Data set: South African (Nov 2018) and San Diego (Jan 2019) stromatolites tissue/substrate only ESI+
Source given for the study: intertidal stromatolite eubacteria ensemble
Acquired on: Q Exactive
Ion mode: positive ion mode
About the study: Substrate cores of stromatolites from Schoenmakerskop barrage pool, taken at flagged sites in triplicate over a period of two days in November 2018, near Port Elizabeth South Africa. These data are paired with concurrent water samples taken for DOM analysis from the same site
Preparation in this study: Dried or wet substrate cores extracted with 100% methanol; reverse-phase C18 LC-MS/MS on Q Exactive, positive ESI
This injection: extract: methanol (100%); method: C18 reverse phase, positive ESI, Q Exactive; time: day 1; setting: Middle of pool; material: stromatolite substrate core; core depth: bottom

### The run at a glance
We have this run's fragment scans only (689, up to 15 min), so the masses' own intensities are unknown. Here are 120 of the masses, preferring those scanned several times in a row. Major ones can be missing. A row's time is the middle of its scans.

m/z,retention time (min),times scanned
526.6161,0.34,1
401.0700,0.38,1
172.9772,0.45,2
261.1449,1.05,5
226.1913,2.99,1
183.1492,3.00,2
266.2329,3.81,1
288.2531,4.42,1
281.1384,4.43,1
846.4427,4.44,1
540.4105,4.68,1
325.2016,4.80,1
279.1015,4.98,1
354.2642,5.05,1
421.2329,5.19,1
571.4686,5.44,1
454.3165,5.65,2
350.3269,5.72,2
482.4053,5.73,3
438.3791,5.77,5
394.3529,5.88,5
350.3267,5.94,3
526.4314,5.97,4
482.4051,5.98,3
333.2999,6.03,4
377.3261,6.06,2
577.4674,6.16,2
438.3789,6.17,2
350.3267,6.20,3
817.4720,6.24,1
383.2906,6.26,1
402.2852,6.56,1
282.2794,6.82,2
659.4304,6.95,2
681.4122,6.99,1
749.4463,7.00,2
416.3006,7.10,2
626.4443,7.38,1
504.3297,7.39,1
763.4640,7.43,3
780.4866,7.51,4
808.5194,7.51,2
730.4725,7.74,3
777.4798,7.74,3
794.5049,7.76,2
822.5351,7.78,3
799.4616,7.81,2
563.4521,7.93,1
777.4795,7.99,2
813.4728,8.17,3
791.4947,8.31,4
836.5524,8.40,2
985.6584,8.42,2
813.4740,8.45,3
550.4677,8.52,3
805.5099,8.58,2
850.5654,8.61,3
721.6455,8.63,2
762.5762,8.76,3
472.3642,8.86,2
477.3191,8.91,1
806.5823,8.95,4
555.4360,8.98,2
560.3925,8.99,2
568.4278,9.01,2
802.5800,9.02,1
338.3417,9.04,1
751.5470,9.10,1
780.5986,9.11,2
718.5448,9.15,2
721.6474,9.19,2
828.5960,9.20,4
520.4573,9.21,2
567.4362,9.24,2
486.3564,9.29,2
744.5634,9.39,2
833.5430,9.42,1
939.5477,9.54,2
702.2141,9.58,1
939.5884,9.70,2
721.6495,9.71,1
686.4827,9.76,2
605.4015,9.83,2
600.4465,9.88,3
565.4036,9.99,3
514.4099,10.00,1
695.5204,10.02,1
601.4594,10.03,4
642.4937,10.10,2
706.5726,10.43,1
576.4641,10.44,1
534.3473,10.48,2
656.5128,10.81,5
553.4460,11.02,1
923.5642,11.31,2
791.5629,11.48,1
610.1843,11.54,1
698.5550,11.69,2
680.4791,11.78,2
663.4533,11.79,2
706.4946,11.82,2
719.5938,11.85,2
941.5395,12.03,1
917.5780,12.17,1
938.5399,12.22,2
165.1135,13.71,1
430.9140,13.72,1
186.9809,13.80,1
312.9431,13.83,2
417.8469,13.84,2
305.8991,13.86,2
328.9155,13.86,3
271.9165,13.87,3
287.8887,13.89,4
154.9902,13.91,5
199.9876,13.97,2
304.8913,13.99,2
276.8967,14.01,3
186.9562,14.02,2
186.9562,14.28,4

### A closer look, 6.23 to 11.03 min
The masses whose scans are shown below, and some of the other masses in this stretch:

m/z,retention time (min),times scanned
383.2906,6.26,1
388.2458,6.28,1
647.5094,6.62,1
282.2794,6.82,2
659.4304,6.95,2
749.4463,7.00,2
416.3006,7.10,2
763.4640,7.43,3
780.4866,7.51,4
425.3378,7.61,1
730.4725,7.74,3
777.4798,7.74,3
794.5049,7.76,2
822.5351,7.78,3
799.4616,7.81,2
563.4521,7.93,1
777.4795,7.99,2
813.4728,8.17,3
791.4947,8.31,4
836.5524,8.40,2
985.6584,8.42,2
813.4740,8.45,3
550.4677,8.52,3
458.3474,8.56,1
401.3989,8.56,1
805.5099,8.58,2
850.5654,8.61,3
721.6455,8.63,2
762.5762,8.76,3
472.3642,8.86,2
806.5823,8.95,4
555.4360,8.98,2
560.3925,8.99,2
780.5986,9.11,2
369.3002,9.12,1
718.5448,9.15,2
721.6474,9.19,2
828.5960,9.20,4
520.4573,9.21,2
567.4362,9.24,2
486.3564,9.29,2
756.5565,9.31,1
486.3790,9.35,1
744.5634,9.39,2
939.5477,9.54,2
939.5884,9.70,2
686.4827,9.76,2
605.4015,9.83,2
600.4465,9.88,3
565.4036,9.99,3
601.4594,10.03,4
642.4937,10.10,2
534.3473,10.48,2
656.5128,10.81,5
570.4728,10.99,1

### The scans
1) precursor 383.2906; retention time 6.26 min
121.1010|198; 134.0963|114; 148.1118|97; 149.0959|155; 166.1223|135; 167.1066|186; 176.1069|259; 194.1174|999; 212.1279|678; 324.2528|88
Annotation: Likely formula C21H35NO4 ([M+NH4]+, ion C21H39N2O4+). Estimated probability 0.98.
Fragment ions: 324.2528 = C19H34NO3+ (C2H5NO lost); 212.1279 = C11H18NO3+ (C10H21NO lost); 194.1174 = C11H16NO2+ (C10H23NO2 lost); 176.1069 = C11H14NO+; 167.1066 = C10H15O2+; 166.1223 = C10H16NO+; 149.0959 = C10H13O+; 148.1118 = C10H14N+; 134.0963 = C9H12N+; 121.1010 = C9H13+

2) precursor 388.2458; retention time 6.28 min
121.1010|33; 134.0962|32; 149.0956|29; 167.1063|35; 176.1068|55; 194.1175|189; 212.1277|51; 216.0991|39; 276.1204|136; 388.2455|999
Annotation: Comes out with scan 1, and the two masses fit one molecule, C21H35NO4, as [M+NH4]+ there and [M+Na]+ here. That would make the ion C21H35NNaO4+.
Fragment ions: 388.2455 = precursor; 276.1204 = C13H19NNaO4+ (C8H16 lost); 216.0991 = C11H15NNaO2+ (C10H20O2 lost); 212.1277 = C11H18NO3+ (C10H17NaO lost); 194.1175 = C11H16NO2+ (C10H19NaO2 lost); 176.1068 = C11H14NO+; 167.1063 = C10H15O2+; 149.0956 = C10H13O+; 134.0962 = C9H12N+; 121.1010 = C9H13+

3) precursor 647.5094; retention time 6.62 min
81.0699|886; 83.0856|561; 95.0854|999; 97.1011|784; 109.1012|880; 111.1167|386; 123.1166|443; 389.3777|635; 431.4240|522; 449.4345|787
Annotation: Likely formula C36H70O9 ([M+H]+, ion C36H71O9+). Estimated probability 0.94.
Possible structures for C36H70O9 [M+H]+ (probability): CC(O)CC(O)CCCCCCCCCCCCCCCCCCCCCCCC(=O)CCOC1OC(CO)C(O)C(O)C1O 0.11; not listed 0.89
Fragment ions: 449.4345 = C30H57O2+ (C6H14O7 lost); 123.1166 = C9H15+; 111.1167 = C8H15+; 109.1012 = C8H13+; 97.1011 = C7H13+; 95.0854 = C7H11+; 83.0856 = C6H11+; 81.0699 = C6H9+

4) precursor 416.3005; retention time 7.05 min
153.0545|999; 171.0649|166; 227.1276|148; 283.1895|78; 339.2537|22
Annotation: Ion formula C22H42NO6+; adduct and structure open. Estimated probability 0.94. Class: Carboxylic acids and derivatives.
Fragment ions: 283.1895 = C16H27O4+ (C6H15NO2 lost); 227.1276 = C12H19O4+ (C10H23NO2 lost); 171.0649 = C8H11O4+; 153.0545 = C8H9O3+

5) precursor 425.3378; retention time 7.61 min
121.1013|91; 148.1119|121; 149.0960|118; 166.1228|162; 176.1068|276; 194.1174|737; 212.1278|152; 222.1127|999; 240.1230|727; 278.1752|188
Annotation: Likely formula C24H41NO4 ([M+NH4]+, ion C24H45N2O4+). Estimated probability 0.92.
Fragment ions: 240.1230 = C12H18NO4+ (C12H27N lost); 222.1127 = C12H16NO3+; 212.1278 = C11H18NO3+; 194.1174 = C11H16NO2+; 176.1068 = C11H14NO+; 166.1228 = C10H16NO+; 149.0960 = C10H13O+; 148.1119 = C10H14N+; 121.1013 = C9H13+

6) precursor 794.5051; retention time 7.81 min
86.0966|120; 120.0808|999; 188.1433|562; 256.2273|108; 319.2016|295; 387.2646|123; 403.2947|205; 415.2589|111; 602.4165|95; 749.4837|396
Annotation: Likely formula C44H64N4O8 ([M+NH4]+, ion C44H68N5O8+). Estimated probability 0.76.
Fragment ions: 749.4837 = C43H65N4O7+ (CH3NO lost); 415.2589 = C24H35N2O4+; 403.2947 = C24H39N2O3+; 387.2646 = C23H35N2O3+; 319.2016 = C18H27N2O3+; 256.2273 = C15H30NO2+; 188.1433 = C13H18N+; 120.0808 = C8H10N+; 86.0966 = C5H12N+

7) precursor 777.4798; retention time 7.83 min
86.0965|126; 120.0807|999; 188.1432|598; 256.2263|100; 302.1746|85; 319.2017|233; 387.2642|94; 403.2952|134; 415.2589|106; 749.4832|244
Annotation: Elutes with scan 6, and together they fit one molecule, C44H64N4O8, as [M+NH4]+ there and [M+H]+ here. The ion is then C44H65N4O8+.
Fragment ions: 749.4832 = C43H65N4O7+ (CO lost); 415.2589 = C24H35N2O4+; 403.2952 = C24H39N2O3+; 387.2642 = C23H35N2O3+; 319.2017 = C18H27N2O3+; 302.1746 = C18H24NO3+; 256.2263 = C15H30NO2+; 188.1432 = C13H18N+; 120.0807 = C8H10N+; 86.0965 = C5H12N+

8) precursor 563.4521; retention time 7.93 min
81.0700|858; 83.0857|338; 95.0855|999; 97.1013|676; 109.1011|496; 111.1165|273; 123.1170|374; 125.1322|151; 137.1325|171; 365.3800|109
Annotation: Likely formula C31H62O8 ([M+H]+, ion C31H63O8+). Estimated probability 0.96.
Possible structures for C31H62O8 [M+H]+ (probability): CC(O)CCCCCCCCCCCCCCCCCCCCC(O)CCOC1OC(CO)C(O)C(O)C1O (in silico) 0.12; not listed 0.88
Fragment ions: 137.1325 = C10H17+; 125.1322 = C9H17+; 123.1170 = C9H15+; 111.1165 = C8H15+; 109.1011 = C8H13+; 97.1013 = C7H13+; 95.0855 = C7H11+; 83.0857 = C6H11+; 81.0700 = C6H9+

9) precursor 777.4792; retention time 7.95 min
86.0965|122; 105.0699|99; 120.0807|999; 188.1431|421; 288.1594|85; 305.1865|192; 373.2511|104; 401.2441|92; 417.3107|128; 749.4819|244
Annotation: Best ion formula, uncertain: C44H65N4O8+. A better scan would help confirm this. Estimated probability 0.69.
Fragment ions: 749.4819 = C43H65N4O7+ (CO lost); 417.3107 = C25H41N2O3+; 401.2441 = C23H33N2O4+; 373.2511 = C27H33O+; 305.1865 = C17H25N2O3+; 288.1594 = C17H22NO3+; 188.1431 = C13H18N+; 120.0807 = C8H10N+; 105.0699 = C8H9+; 86.0965 = C5H12N+

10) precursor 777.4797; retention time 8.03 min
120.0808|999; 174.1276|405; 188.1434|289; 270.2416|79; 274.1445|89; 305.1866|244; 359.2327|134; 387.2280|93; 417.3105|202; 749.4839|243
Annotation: Best ion formula, uncertain: C44H65N4O8+. Estimated probability 0.60.
Fragment ions: 749.4839 = C43H65N4O7+ (CO lost); 417.3105 = C25H41N2O3+; 387.2280 = C22H31N2O4+; 359.2327 = C21H31N2O3+; 305.1866 = C17H25N2O3+; 274.1445 = C16H20NO3+; 270.2416 = C16H32NO2+; 188.1434 = C13H18N+; 174.1276 = C12H16N+; 120.0808 = C8H10N+

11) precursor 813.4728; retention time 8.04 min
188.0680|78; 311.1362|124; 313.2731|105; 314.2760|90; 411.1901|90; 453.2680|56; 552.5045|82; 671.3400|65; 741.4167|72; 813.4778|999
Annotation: Best ion formula, uncertain: C45H66N4NaO8+. This ion alone may not settle the call. Estimated probability 0.56.
Fragment ions: 813.4778 = precursor; 741.4167 = C41H58N4NaO7+ (C4H8O lost); 671.3400 = C36H48N4NaO7+ (C9H18O lost); 313.2731 = C19H37O3+; 188.0680 = C9H11NNaO2+

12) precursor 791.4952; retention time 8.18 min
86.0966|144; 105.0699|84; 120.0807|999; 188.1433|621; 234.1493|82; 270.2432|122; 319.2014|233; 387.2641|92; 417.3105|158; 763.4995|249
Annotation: Best ion formula, uncertain: C45H67N4O8+. Estimated probability 0.61.
Fragment ions: 763.4995 = C44H67N4O7+ (CO lost); 417.3105 = C25H41N2O3+; 387.2641 = C23H35N2O3+; 319.2014 = C18H27N2O3+; 270.2432 = C16H32NO2+; 234.1493 = C14H20NO2+; 188.1433 = C13H18N+; 120.0807 = C8H10N+; 105.0699 = C8H9+; 86.0966 = C5H12N+

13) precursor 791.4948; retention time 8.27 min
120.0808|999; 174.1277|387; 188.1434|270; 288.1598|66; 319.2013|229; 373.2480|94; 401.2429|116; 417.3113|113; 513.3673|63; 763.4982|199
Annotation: Mass differences fit CO to 763.4982. Low-mass fragments fit 174.1277 C12H16N+, 120.0808 C8H10N+.

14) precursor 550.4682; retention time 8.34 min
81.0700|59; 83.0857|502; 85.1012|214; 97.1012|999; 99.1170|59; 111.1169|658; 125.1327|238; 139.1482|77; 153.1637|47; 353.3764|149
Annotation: Likely formula C30H60O7 ([M+NH4]+, ion C30H64NO7+). Estimated probability 0.84.
Fragment ions: 353.3764 = C24H49O+ (C6H15NO6 lost); 153.1637 = C11H21+; 139.1482 = C10H19+; 125.1327 = C9H17+; 111.1169 = C8H15+; 99.1170 = C7H15+; 97.1012 = C7H13+; 85.1012 = C6H13+; 83.0857 = C6H11+; 81.0700 = C6H9+

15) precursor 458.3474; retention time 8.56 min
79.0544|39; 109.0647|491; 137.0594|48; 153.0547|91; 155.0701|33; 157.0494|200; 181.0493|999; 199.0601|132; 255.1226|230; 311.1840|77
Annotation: Ion formula C25H48NO6+; adduct and structure open. Estimated probability 0.94.
Fragment ions: 199.0601 = C9H11O5+; 181.0493 = C9H9O4+; 157.0494 = C7H9O4+; 153.0547 = C8H9O3+; 137.0594 = C8H9O2+; 109.0647 = C7H9O+

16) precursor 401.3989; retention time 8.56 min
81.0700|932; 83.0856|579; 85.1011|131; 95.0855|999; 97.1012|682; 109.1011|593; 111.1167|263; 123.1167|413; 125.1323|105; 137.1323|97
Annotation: Likely formula C25H52O3 ([M+H]+, ion C25H53O3+). Estimated probability 0.98. Class: Fatty Acyls.
Fragment ions: 137.1323 = C10H17+; 125.1323 = C9H17+; 123.1167 = C9H15+; 111.1167 = C8H15+; 109.1011 = C8H13+; 97.1012 = C7H13+; 95.0855 = C7H11+; 85.1011 = C6H13+; 83.0856 = C6H11+; 81.0700 = C6H9+

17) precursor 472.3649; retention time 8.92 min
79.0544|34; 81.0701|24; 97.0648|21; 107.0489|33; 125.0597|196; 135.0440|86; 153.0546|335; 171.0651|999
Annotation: Likely formula C26H46O6 ([M+NH4]+, ion C26H50NO6+). Estimated probability 0.92.
Fragment ions: 171.0651 = C8H11O4+; 153.0546 = C8H9O3+; 135.0440 = C8H7O2+; 125.0597 = C7H9O2+

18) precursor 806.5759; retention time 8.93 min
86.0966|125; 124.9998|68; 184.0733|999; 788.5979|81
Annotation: [M+H]+ of PC 38:6, C46H80NO8P. Estimated probability 0.96.
Fragment ions: 184.0733 = C5H15NO4P+; 124.9998 = C2H6O4P+; 86.0966 = C5H12N+

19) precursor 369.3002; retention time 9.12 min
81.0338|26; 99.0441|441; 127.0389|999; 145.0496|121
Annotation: Likely formula C22H40O4 ([M+H]+, ion C22H41O4+). Estimated probability 0.97.
Fragment ions: 145.0496 = C6H9O4+; 127.0389 = C6H7O3+; 99.0441 = C5H7O2+

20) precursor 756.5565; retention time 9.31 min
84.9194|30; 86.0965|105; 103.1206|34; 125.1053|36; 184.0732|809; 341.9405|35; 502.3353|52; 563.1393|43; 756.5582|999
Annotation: Fragments are those of a phosphatidylcholine. Mass fits PC 34:3, C42H78NO8P, as [M+H]+.
Fragment ions: 756.5582 = precursor; 184.0732 = C5H15NO4P+; 86.0965 = C5H12N+

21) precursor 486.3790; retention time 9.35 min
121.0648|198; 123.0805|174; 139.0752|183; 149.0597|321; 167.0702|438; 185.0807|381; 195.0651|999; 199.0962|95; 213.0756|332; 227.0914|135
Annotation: Likely formula C27H48O6 ([M+NH4]+, ion C27H52NO6+). Estimated probability 0.94.
Fragment ions: 227.0914 = C11H15O5+; 213.0756 = C10H13O5+; 199.0962 = C10H15O4+; 195.0651 = C10H11O4+; 185.0807 = C9H13O4+; 167.0702 = C9H11O3+; 149.0597 = C9H9O2+; 139.0752 = C8H11O2+; 123.0805 = C8H11O+; 121.0648 = C8H9O+

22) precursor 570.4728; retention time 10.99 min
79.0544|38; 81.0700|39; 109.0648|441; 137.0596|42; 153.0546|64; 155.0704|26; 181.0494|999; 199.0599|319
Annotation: Likely formula C33H60O6 ([M+NH4]+, ion C33H64NO6+). Estimated probability 0.92.
Possible structures for C33H60O6 [M+NH4]+ (probability): tris(2-ethylhexyl) cyclohexane-1,2,4-tricarboxylate, CCCCC(CC)COC(=O)C1CCC(C(=O)OCC(CC)CCCC)C(C(=O)OCC(CC)CCCC)C1 0.19; tris(2-ethylhexyl) cyclohexane-1,2,3-tricarboxylate, CCCCC(CC)COC(=O)C1CCCC(C(=O)OCC(CC)CCCC)C1C(=O)OCC(CC)CCCC 0.05; tris(2-ethylhexyl) cyclohexane-1,3,5-tricarboxylate, CCCCC(CC)COC(=O)C1CC(C(=O)OCC(CC)CCCC)CC(C(=O)OCC(CC)CCCC)C1 0.05; tris(6-methylheptyl) cyclohexane-1,2,4-tricarboxylate, CC(C)CCCCCOC(=O)C1CCC(C(=O)OCCCCCC(C)C)C(C(=O)OCCCCCC(C)C)C1 0.04; trioctyl cyclohexane-1,2,4-tricarboxylate, CCCCCCCCOC(=O)C1CCC(C(=O)OCCCCCCCC)C(C(=O)OCCCCCCCC)C1 0.04; not listed 0.63
Fragment ions: 199.0599 = C9H11O5+; 181.0494 = C9H9O4+; 153.0546 = C8H9O3+; 137.0596 = C8H9O2+; 109.0648 = C7H9O+

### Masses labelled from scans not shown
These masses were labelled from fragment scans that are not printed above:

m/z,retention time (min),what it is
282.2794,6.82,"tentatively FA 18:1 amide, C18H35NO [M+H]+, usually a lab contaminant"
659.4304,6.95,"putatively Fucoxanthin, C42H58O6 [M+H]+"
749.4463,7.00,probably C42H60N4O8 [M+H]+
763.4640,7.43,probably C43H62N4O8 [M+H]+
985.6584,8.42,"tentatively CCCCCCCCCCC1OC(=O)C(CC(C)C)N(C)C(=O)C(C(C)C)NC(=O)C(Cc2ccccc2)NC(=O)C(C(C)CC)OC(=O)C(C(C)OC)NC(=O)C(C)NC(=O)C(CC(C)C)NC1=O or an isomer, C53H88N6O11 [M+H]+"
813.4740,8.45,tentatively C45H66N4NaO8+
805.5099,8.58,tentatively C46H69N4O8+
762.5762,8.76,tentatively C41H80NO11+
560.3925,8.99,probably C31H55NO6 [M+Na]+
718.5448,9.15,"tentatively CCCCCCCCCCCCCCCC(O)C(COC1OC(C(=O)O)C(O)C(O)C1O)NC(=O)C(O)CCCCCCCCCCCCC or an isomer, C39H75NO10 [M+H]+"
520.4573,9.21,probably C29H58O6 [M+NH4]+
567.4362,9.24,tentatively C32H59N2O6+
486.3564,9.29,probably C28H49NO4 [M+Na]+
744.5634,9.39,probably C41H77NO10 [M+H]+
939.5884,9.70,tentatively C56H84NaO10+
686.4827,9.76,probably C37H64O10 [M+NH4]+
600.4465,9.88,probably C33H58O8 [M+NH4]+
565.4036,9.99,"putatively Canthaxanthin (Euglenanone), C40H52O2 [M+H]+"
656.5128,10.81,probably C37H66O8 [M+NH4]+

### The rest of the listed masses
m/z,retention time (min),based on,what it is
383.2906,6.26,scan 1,probably C21H35NO4 [M+NH4]+
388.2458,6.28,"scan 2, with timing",probably [M+Na]+ of the molecule that gives 383.2906 (C21H35NO4)
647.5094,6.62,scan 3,probably C36H70O9 [M+H]+
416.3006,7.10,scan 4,C22H42NO6+
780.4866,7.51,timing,probably [M+NH4]+ of the molecule that gives 763.4640 (C43H62N4O8)
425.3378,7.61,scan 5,probably C24H41NO4 [M+NH4]+
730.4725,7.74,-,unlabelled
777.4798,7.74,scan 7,probably C44H64N4O8 [M+H]+
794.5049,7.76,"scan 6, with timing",probably [M+NH4]+ of the molecule that gives 777.4798 (C44H64N4O8)
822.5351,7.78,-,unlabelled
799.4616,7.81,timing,probably [M+Na]+ of the molecule that gives 777.4798 (C44H64N4O8)
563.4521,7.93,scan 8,probably C31H62O8 [M+H]+
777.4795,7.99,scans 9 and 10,tentatively C44H65N4O8+
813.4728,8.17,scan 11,tentatively C45H66N4NaO8+
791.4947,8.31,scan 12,tentatively C45H67N4O8+
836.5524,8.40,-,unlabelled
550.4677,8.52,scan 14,probably C30H60O7 [M+NH4]+
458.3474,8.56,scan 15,C25H48NO6+
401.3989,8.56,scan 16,probably C25H52O3 [M+H]+
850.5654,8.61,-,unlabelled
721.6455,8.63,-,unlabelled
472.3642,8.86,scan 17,probably C26H46O6 [M+NH4]+
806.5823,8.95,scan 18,"PC 38:6, C46H80NO8P [M+H]+"
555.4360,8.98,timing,probably [M+NH4]+ of the molecule that gives 560.3925 (C31H55NO6)
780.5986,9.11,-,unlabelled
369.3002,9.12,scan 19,probably C22H40O4 [M+H]+
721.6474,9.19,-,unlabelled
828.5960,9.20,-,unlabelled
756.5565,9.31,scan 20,"PC 34:3, C42H78NO8P [M+H]+"
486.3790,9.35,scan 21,probably C27H48O6 [M+NH4]+
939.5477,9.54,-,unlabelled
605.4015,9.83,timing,probably [M+Na]+ of the molecule that gives 600.4465 (C33H58O8)
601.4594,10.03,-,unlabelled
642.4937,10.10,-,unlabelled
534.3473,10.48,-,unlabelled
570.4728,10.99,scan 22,probably C33H60O6 [M+NH4]+

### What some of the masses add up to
- At 6.26 min, 2 masses probably come from one molecule, C21H35NO4: 383.2906 [M+NH4]+ and 388.2458 [M+Na]+.
- At 7.43 min, 2 masses probably come from one molecule, C43H62N4O8: 763.4640 [M+H]+ and 780.4866 [M+NH4]+.
- At 7.74 min, 3 masses probably come from one molecule, C44H64N4O8: 777.4798 [M+H]+, 799.4616 [M+Na]+ and 794.5049 [M+NH4]+.
- At 8.99 min, 2 masses probably come from one molecule, C31H55NO6: 560.3925 [M+Na]+ and 555.4360 [M+NH4]+.
- At 9.88 min, 2 masses probably come from one molecule, C33H58O8: 600.4465 [M+NH4]+ and 605.4015 [M+Na]+.